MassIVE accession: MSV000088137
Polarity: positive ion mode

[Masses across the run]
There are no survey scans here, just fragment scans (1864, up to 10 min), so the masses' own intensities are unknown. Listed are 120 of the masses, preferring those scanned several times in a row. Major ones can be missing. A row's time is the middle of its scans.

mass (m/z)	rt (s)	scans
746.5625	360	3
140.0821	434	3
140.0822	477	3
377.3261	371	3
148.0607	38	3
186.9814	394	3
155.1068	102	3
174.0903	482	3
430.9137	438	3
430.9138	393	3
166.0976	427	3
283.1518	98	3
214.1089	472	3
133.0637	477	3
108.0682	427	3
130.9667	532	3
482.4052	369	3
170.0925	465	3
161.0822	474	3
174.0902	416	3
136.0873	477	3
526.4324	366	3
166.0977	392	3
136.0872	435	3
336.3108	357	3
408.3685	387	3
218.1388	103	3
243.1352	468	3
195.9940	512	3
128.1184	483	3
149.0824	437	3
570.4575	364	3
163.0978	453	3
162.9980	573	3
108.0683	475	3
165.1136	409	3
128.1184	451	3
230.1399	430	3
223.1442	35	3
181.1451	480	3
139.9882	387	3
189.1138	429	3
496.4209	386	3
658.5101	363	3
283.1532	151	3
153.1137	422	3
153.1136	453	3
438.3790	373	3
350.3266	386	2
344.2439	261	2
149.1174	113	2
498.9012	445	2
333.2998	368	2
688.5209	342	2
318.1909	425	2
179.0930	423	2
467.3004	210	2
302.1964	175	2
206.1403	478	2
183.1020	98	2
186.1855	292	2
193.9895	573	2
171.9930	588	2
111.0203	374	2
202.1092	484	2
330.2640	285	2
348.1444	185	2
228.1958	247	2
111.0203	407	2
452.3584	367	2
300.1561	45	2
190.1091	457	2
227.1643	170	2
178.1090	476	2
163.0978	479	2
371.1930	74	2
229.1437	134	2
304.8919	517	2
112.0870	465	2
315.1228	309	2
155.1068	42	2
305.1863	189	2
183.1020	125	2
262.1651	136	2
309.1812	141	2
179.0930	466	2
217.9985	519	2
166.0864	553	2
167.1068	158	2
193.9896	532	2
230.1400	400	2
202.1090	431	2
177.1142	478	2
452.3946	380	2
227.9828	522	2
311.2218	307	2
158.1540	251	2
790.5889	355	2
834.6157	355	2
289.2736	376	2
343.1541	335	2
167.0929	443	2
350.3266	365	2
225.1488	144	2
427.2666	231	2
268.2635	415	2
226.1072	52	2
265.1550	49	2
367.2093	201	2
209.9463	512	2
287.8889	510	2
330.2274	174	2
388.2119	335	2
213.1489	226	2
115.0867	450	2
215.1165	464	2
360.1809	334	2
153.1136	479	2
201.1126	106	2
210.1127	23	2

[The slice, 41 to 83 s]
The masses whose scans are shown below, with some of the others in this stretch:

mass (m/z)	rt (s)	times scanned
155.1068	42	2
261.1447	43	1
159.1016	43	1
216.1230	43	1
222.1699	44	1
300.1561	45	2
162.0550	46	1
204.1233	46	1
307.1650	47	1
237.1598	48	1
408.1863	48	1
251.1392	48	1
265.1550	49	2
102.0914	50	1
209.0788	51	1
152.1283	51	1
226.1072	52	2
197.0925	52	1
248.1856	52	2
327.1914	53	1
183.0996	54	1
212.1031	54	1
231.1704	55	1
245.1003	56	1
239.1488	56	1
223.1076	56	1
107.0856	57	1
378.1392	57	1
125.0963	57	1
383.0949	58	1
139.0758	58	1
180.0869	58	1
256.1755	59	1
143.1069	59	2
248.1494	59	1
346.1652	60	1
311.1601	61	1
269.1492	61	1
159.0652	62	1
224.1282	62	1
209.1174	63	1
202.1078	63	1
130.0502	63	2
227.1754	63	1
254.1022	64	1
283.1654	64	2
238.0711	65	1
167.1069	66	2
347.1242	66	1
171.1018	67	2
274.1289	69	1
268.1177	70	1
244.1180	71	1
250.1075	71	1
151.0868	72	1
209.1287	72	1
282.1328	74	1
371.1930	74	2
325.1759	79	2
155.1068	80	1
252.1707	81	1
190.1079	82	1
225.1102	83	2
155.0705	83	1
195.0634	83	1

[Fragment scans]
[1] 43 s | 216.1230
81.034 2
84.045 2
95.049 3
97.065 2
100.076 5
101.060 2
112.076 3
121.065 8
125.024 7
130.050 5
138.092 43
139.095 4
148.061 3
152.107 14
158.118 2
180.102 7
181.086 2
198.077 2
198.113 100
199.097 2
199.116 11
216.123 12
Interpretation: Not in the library, but it fragments like swainsonine (OC1CN2CCCC(O)C2C1O) offset by +42.0106 = +C2H2O. Likely C10H17NO4, observed as [M+H]+. The link is tentative.
Peak formulas, by exact mass: 95.049: C6H7O+ (loss of C4H11NO3) | 97.065: C6H9O+ (loss of C4H9NO3) | 100.076: C5H10NO+ (loss of C5H8O3) | 112.076: C6H10NO+ (loss of C4H8O3) | 121.065: C8H9O+ | 138.092: C8H12NO+ (loss of C2H6O3) | 152.107: C9H14NO+ (loss of CH2O2 + H2O) | 180.102: C10H14NO2+ (loss of 2 H2O) | 198.113: C10H16NO3+ (loss of H2O) | 216.123: precursor

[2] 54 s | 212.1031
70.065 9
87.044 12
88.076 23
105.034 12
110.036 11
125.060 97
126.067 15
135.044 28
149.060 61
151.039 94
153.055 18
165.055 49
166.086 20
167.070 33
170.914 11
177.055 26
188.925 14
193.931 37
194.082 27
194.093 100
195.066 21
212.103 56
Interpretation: Ion C9H14N3O3+, likely [M+H]+ of C9H13N3O3; structure open. Confidence 0.95.
Peak formulas, by exact mass: 70.065: C4H8N+ (loss of C5H6N2O3) | 87.044: C4H7O2+ (loss of C5H7N3O) | 88.076: C4H10NO+ (loss of C5H4N2O2) | 105.034: C7H5O+ (loss of C2H9N3O2) | 110.036: C6H6O2+• | 125.060: C7H9O2+ (loss of C2H5N3O) | 126.067: C5H8N3O+ (loss of C4H6O2) | 135.044: C8H7O2+ (loss of CH7N3O) | 151.039: C8H7O3+ (loss of CH7N3) | 153.055: C8H9O3+ (loss of CH5N3) | 194.093: C9H12N3O2+ (loss of H2O) | 212.103: precursor

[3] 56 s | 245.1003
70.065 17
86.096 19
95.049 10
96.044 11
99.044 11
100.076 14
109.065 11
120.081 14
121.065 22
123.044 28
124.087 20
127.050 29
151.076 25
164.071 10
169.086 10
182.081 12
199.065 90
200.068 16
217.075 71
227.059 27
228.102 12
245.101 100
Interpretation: By mass alone: 127.050 C5H7N2O2+, 124.087 C6H10N3+, 123.044 C7H7O2+, 121.065 C8H9O+, 120.081 C8H10N+, 109.065 C7H9O+, 100.076 C5H10NO+, 99.044 C5H7O2+, 96.044 C5H6NO+, 95.049 C6H7O+, 86.096 C5H12N+, 70.065 C4H8N+. Commonly read as 120.081 (phenylalanine immonium), 86.096 (leucine or isoleucine immonium), 70.065 (proline immonium), though other structures fit. No confident formula. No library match.

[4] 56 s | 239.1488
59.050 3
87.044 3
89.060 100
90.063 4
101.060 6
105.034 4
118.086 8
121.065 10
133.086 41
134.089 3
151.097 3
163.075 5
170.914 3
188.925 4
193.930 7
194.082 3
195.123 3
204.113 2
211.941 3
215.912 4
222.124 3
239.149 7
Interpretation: Tentatively pentaethylene glycol, OCCOCCOCCOCCOCCO (C10H22O6, [M+H]+). Confidence 0.52.
Peak formulas, by exact mass: 89.060: C4H9O2+ (loss of C6H14O4) | 101.060: C5H9O2+ | 105.034: C7H5O+ | 121.065: C8H9O+ | 133.086: C6H13O3+ (loss of C4H10O3) | 239.149: precursor
Chance of each structure for C10H22O6 [M+H]+: pentaethylene glycol, OCCOCCOCCOCCOCCO 52% | other 48%

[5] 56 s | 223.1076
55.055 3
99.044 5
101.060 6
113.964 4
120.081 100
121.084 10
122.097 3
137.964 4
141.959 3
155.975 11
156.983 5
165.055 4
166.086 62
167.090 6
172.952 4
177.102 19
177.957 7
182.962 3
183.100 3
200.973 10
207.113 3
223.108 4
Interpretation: Likely Glycyl-phenylalanine, NCC(=O)NC(Cc1ccccc1)C(=O)O or a close isomer (C11H14N2O3, [M+H]+). Confidence 0.87. Class: Carboxylic acids and derivatives.
Peak formulas, by exact mass: 99.044: C5H7O2+ (loss of C6H8N2O) | 101.060: C5H9O2+ (loss of C6H6N2O) | 120.081: C8H10N+ (loss of C3H5NO3) | 166.086: C9H12NO2+ (loss of C2H3NO) | 177.102: C10H13N2O+ (loss of CH2O2) | 223.108: precursor

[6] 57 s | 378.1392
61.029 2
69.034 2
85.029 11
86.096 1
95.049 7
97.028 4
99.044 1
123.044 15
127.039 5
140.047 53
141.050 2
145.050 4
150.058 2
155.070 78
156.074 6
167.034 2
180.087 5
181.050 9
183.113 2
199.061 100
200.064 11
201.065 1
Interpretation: [M+NH4]+ of C15H20O10: Glucosyringic acid, COc1cc(C(=O)O)cc(OC)c1OC1OC(CO)C(O)C(O)C1O, or an isomer much like it. Confidence 0.94. Class: Tannins.
Peak formulas, by exact mass: 85.029: C4H5O2+ | 95.049: C6H7O+ | 123.044: C7H7O2+ | 127.039: C6H7O3+ | 140.047: C7H8O3+• | 155.070: C8H11O3+ | 180.087: C6H14NO5+ (loss of C9H10O5) | 181.050: C9H9O4+ (loss of C6H15NO6) | 199.061: C9H11O5+ (loss of C6H13NO5)
Chance of each structure for C15H20O10 [M+NH4]+: Glucosyringic acid, COc1cc(C(=O)O)cc(OC)c1OC1OC(CO)C(O)C(O)C1O 40% | Benzoic acid + 1O, 2MeO, O-Hex, COc1cc(C(=O)OC2OC(CO)C(O)C(O)C2O)cc(OC)c1O 12% | other 48%

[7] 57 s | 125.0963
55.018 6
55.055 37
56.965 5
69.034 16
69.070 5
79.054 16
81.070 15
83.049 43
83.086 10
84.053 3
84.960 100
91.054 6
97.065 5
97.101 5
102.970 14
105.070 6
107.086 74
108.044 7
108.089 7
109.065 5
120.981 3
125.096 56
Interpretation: Ion C8H13O+, likely [M+H]+ of C8H12O; structure open. Confidence 0.77. Class: Organooxygen compounds.
Peak formulas, by exact mass: 55.018: C3H3O+ (loss of C5H10) | 55.055: C4H7+ (loss of C4H6O) | 69.034: C4H5O+ (loss of C4H8) | 69.070: C5H9+ (loss of C3H4O) | 79.054: C6H7+ (loss of C2H6O) | 81.070: C6H9+ (loss of C2H4O) | 83.049: C5H7O+ (loss of C3H6) | 83.086: C6H11+ (loss of C2H2O) | 91.054: C7H7+ | 97.065: C6H9O+ (loss of C2H4) | 97.101: C7H13+ (loss of CO) | 107.086: C8H11+ (loss of H2O) | 109.065: C7H9O+ (loss of CH4) | 125.096: precursor

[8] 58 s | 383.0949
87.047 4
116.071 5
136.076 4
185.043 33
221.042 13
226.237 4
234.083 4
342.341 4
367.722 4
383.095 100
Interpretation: Comes out with scan 6, and the two masses fit one molecule, C15H20O10, as [M+NH4]+ there and [M+Na]+ here. That would make the ion C15H20NaO10+.
Peak formulas, by exact mass: 185.043: C6H10NaO5+ (loss of C9H10O5) | 221.042: C9H10NaO5+ (loss of C6H10O5) | 383.095: precursor
Chance of each structure for C15H20O10 [M+Na]+: Benzoic acid + 1O, 2MeO, O-Hex, COc1cc(C(=O)OC2OC(CO)C(O)C(O)C2O)cc(OC)c1O 14% | COc1cc(C(=O)O)cc(CO)c1OC1OC(CO)C(O)C(O)C1O 7% | Glucosyringic acid, COc1cc(C(=O)O)cc(OC)c1OC1OC(CO)C(O)C(O)C1O 7% | COc1cc(C(=O)OC2OC(CO)C(O)C(O)C2O)cc(O)c1OC 5% | COc1cc(OC)c(OC2OC(CO)C(O)C(O)C2O)c(C(=O)O)c1 3% | other 64%

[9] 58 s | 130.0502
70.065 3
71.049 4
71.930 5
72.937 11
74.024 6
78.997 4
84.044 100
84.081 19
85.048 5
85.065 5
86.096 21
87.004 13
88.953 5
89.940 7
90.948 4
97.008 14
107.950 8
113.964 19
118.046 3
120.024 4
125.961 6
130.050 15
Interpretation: Composition C5H8NO3+; not identified further. Confidence 0.98.
Peak formulas, by exact mass: 71.049: C4H7O+ (loss of CHNO2) | 74.024: C2H4NO2+ (loss of C3H4O) | 84.044: C4H6NO+ (loss of CH2O2) | 130.050: precursor
Chance of each structure: 4-hydroxy-2,3-dihydro-1H-pyrrole-2-carboxylic acid, O=C(O)C1CC(O)=CN1 as [M+H]+ 8% | Pyroglutamic acid, O=C1CCC(C(=O)O)N1 as [M+H]+ 5% | glutamic acid, NC(CCC(=O)O)C(=O)O as [M+H-H2O]+ 3% | other 84%

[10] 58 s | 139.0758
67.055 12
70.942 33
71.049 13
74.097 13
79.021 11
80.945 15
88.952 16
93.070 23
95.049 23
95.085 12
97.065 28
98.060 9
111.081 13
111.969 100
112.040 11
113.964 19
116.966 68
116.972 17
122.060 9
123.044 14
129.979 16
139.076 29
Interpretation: Best ion formula, uncertain: C8H11O2+. This spectrum alone may not be enough to confirm it. Some main peaks are unassigned, so the spectrum may be mixed.

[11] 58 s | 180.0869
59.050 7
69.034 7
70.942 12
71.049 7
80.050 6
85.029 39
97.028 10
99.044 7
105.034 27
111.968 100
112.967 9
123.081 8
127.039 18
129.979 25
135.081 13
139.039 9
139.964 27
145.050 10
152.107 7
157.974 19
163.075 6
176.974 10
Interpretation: Best ion formula, uncertain: C6H14NO5+. Some main peaks are unassigned, so the spectrum may be mixed.

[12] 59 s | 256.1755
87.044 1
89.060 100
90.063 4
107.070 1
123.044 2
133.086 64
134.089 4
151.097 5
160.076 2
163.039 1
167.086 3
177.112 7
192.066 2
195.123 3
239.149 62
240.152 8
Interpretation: Elutes with scan 4, and together they fit one molecule, C10H22O6, as [M+H]+ there and [M+NH4]+ here. [M+NH4]+ of C10H22O6: pentaethylene glycol, OCCOCCOCCOCCOCCO. Confidence 0.91. Class: Organooxygen compounds.
Peak formulas, by exact mass: 89.060: C4H9O2+ (piece *CCOCCO) | 133.086: C6H13O3+ (piece *CCOCCOCCO) | 151.097: C6H15O4+ (piece *OCCOCCOCCO) | 177.112: C8H17O4+ (piece *CCOCCOCCOCCO) | 239.149: C10H23O6+ (loss of NH3)
Chance of each structure for C10H22O6 [M+NH4]+: pentaethylene glycol, OCCOCCOCCOCCOCCO 91% | other 9%

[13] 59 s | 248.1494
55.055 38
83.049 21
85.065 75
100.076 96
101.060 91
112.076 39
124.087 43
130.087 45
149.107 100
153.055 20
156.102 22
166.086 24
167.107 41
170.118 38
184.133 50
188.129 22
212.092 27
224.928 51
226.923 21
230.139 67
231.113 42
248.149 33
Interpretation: Ion C11H22NO5+, likely [M+H]+ of C11H21NO5; structure open. Confidence 0.91.
Peak formulas, by exact mass: 55.055: C4H7+ (loss of C7H15NO5) | 83.049: C5H7O+ (loss of C6H15NO4) | 85.065: C5H9O+ (loss of C6H13NO4) | 100.076: C5H10NO+ (loss of C6H12O4) | 101.060: C5H9O2+ (loss of C6H13NO3) | 112.076: C6H10NO+ (loss of C5H12O4) | 130.087: C6H12NO2+ (loss of C5H10O3) | 153.055: C8H9O3+ | 156.102: C8H14NO2+ (loss of C3H8O3) | 166.086: C9H12NO2+ | 167.107: C10H15O2+ | 170.118: C9H16NO2+ (loss of C2H6O3) | 184.133: C10H18NO2+ (loss of CH2O2 + H2O) | 188.129: C9H18NO3+ (loss of C2H4O2) | 230.139: C11H20NO4+ (loss of H2O) | 248.149: precursor

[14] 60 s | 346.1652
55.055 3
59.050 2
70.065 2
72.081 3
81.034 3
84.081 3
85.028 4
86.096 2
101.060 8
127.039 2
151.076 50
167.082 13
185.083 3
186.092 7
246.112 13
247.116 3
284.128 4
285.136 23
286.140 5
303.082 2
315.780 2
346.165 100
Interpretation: Best ion formula, uncertain: C19H24NO5+. Confidence 0.61.
Peak formulas, by exact mass: 55.055: C4H7+ | 59.050: C3H7O+ | 70.065: C4H8N+ | 72.081: C4H10N+ | 81.034: C5H5O+ | 84.081: C5H10N+ | 85.028: C4H5O2+ | 86.096: C5H12N+ | 101.060: C5H9O2+ | 127.039: C6H7O3+ | 151.076: C9H11O2+ (loss of C10H13NO3) | 186.092: C12H12NO+ (loss of C7H12O4) | 246.112: C14H16NO3+ (loss of C5H8O2) | 284.128: C17H18NO3+ (loss of C2H6O2) | 285.136: C17H19NO3+• | 346.165: precursor

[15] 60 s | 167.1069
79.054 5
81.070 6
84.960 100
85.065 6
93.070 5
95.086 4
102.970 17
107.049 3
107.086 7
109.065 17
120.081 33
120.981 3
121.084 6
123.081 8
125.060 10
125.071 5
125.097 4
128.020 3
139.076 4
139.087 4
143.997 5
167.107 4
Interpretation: By mass alone: 125.071 C6H9N2O+, 125.060 C7H9O2+, 123.081 C8H11O+, 120.081 C8H10N+, 109.065 C7H9O+, 107.086 C8H11+, 85.065 C5H9O+, 81.070 C6H9+. Commonly read as 120.081 (phenylalanine immonium), though other structures fit. No confident formula. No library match.

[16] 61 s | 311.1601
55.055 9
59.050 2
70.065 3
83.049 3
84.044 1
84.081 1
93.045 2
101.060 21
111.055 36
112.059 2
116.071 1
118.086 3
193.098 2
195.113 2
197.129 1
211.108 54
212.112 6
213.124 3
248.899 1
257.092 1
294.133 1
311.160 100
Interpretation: Best ion formula, uncertain: C15H23N2O5+. This scan alone may not settle the call. Confidence 0.72.
Peak formulas, by exact mass: 55.055: C4H7+ | 70.065: C4H8N+ | 83.049: C5H7O+ | 101.060: C5H9O2+ | 111.055: C5H7N2O+ | 118.086: C5H12NO2+ (loss of C10H11NO3) | 211.108: C10H15N2O3+ (loss of C5H8O2) | 213.124: C10H17N2O3+ (loss of C5H6O2) | 311.160: precursor

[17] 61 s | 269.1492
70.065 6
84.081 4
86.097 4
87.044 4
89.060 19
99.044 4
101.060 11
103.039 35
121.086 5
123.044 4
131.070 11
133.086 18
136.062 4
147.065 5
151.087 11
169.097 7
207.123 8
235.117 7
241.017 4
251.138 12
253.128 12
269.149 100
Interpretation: Best ion formula, uncertain: C13H21N2O4+. Confidence 0.51.
Peak formulas, by exact mass: 70.065: C4H8N+ (loss of C9H13NO4) | 84.081: C5H10N+ (loss of C8H11NO4) | 86.097: C5H12N+ (loss of C8H9NO4) | 87.044: C4H7O2+ (loss of C9H14N2O2) | 89.060: C4H9O2+ (loss of C9H12N2O2) | 99.044: C5H7O2+ (loss of C8H14N2O2) | 101.060: C5H9O2+ (loss of C8H12N2O2) | 103.039: C4H7O3+ (loss of C9H14N2O) | 121.086: C5H13O3+ (loss of C8H8N2O) | 123.044: C7H7O2+ (loss of C6H14N2O2) | 131.070: C6H11O3+ (loss of C7H10N2O) | 133.086: C6H13O3+ (loss of C7H8N2O) | 147.065: C6H11O4+ (loss of C7H10N2) | 151.087: C8H11N2O+ (loss of C5H10O3) | 169.097: C8H13N2O2+ (loss of C5H8O2) | 251.138: C13H19N2O3+ (loss of H2O) | 269.149: precursor

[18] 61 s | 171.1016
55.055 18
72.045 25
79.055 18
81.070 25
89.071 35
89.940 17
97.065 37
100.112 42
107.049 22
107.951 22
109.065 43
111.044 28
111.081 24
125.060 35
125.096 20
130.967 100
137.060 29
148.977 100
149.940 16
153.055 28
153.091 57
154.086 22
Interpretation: Ion C9H15O3+, likely [M+H]+ of C9H14O3; structure open.

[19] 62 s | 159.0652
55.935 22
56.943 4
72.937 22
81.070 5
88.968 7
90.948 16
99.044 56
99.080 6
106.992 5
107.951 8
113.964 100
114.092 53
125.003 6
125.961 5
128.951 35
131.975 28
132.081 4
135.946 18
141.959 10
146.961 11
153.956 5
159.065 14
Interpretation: Best ion formula, uncertain: C7H11O4+. Some main peaks are unassigned, so the spectrum may be mixed.

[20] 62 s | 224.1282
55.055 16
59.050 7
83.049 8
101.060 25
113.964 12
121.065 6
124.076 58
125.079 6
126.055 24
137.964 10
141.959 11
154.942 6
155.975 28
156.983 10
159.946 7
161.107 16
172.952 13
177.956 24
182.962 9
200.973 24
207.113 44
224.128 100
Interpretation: Composition C12H18NO3+; not identified further.

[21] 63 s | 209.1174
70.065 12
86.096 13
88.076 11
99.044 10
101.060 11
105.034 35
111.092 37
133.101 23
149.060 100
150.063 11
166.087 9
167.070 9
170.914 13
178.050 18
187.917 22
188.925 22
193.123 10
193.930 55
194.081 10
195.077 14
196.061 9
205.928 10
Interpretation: By mass alone: 166.087 C9H12NO2+, 133.101 C10H13+, 101.060 C5H9O2+, 99.044 C5H7O2+, 88.076 C4H10NO+, 86.096 C5H12N+, 70.065 C4H8N+. No confident formula. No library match.

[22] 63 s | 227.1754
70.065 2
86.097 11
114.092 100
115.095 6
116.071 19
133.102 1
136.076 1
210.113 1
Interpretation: Composition C12H23N2O2+; not identified further. Confidence 0.92.
Peak formulas, by exact mass: 86.097: C5H12N+ (loss of C7H11NO2) | 114.092: C6H12NO+ (loss of C6H11NO) | 116.071: C5H10NO2+ (loss of C7H13N)

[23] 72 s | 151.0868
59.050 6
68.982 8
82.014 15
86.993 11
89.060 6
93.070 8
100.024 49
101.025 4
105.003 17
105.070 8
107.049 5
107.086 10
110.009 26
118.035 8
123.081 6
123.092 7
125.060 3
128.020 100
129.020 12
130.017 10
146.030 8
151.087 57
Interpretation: Best ion formula, uncertain: C8H11N2O+. This spectrum alone may not be enough to confirm it. Some main peaks are unassigned, so the spectrum may be mixed.

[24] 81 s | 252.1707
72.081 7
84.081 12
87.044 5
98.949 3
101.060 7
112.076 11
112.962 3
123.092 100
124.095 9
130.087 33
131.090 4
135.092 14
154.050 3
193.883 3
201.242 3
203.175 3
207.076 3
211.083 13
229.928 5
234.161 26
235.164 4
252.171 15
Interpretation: Composition C13H22N3O2+; not identified further. Confidence 0.90.
Peak formulas, by exact mass: 72.081: C4H10N+ (loss of C9H12N2O2) | 84.081: C5H10N+ (loss of C8H12N2O2) | 87.044: C4H7O2+ (loss of C9H15N3) | 101.060: C5H9O2+ (loss of C8H13N3) | 112.076: C6H10NO+ (loss of C7H12N2O) | 123.092: C7H11N2+ (loss of C6H11NO2) | 130.087: C6H12NO2+ (loss of C7H10N2) | 135.092: C8H11N2+ (loss of C5H11NO2) | 234.161: C13H20N3O+ (loss of H2O) | 252.171: precursor

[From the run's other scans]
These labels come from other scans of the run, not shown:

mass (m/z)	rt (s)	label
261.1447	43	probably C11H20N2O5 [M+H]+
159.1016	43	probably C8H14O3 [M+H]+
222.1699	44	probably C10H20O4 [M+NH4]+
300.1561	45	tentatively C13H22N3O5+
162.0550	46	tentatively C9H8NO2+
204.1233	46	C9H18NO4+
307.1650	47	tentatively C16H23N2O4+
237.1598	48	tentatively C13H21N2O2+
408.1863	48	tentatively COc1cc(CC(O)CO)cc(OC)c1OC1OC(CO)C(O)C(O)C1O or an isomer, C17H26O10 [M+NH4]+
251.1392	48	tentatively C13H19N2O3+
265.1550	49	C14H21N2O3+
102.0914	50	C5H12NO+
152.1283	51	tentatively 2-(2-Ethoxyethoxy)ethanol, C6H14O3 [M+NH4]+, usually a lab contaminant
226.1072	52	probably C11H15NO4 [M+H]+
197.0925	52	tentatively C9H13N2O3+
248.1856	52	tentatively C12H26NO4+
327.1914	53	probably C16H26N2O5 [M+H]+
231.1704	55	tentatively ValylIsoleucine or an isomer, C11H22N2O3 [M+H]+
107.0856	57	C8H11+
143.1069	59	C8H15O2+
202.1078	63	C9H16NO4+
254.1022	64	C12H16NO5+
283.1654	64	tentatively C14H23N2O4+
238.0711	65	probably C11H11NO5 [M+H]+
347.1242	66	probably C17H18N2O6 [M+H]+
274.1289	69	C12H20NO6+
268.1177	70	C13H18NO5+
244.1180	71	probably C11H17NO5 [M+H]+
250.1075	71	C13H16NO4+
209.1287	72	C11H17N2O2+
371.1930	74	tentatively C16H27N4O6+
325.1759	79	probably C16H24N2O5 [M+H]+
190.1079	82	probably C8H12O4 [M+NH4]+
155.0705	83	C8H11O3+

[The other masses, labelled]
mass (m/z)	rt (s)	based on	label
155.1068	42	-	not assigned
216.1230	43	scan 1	probably C10H17NO4 [M+H]+
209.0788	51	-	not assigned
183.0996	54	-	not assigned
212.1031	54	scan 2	probably C9H13N3O3 [M+H]+
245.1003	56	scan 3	not assigned
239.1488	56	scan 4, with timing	probably [M+H]+ of the molecule that gives 256.1755 (pentaethylene glycol), usually a lab contaminant
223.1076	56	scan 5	likely Glycyl-phenylalanine or an isomer, C11H14N2O3 [M+H]+
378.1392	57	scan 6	Glucosyringic acid or an isomer, C15H20O10 [M+NH4]+
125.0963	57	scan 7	probably C8H12O [M+H]+
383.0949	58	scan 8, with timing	probably [M+Na]+ of the molecule that gives 378.1392 (Glucosyringic acid or an isomer)
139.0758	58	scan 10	tentatively C8H11O2+ (the spectrum may be mixed)
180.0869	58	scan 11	tentatively C6H14NO5+ (the spectrum may be mixed)
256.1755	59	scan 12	pentaethylene glycol, C10H22O6 [M+NH4]+, usually a lab contaminant
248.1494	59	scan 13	probably C11H21NO5 [M+H]+
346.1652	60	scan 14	tentatively C19H24NO5+
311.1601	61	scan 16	tentatively C15H23N2O5+
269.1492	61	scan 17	tentatively C13H21N2O4+
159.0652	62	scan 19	tentatively C7H11O4+ (the spectrum may be mixed)
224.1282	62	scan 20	probably C12H18NO3+
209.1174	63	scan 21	not assigned
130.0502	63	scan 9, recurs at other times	C5H8NO3+ (perhaps background, or a peak's tail)
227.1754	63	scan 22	C12H23N2O2+
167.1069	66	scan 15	not assigned
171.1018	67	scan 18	probably C9H14O3 [M+H]+
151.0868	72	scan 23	tentatively C8H11N2O+ (the spectrum may be mixed)
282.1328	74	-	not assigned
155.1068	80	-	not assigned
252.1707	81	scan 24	C13H22N3O2+
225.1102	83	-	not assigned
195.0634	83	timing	probably [M+Na]+ of the molecule that gives 190.1079 (C8H12O4)

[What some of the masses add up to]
- At 57 s, 2 masses probably come from one molecule, Glucosyringic acid or an isomer (C15H20O10): 378.1392 [M+NH4]+ and 383.0949 [M+Na]+.
- At 59 s, 2 masses probably come from one molecule, pentaethylene glycol (C10H22O6), usually a lab contaminant: 256.1755 [M+NH4]+ and 239.1488 [M+H]+.
- At 82 s, 2 masses probably come from one molecule, C8H12O4: 190.1079 [M+NH4]+ and 195.0634 [M+Na]+.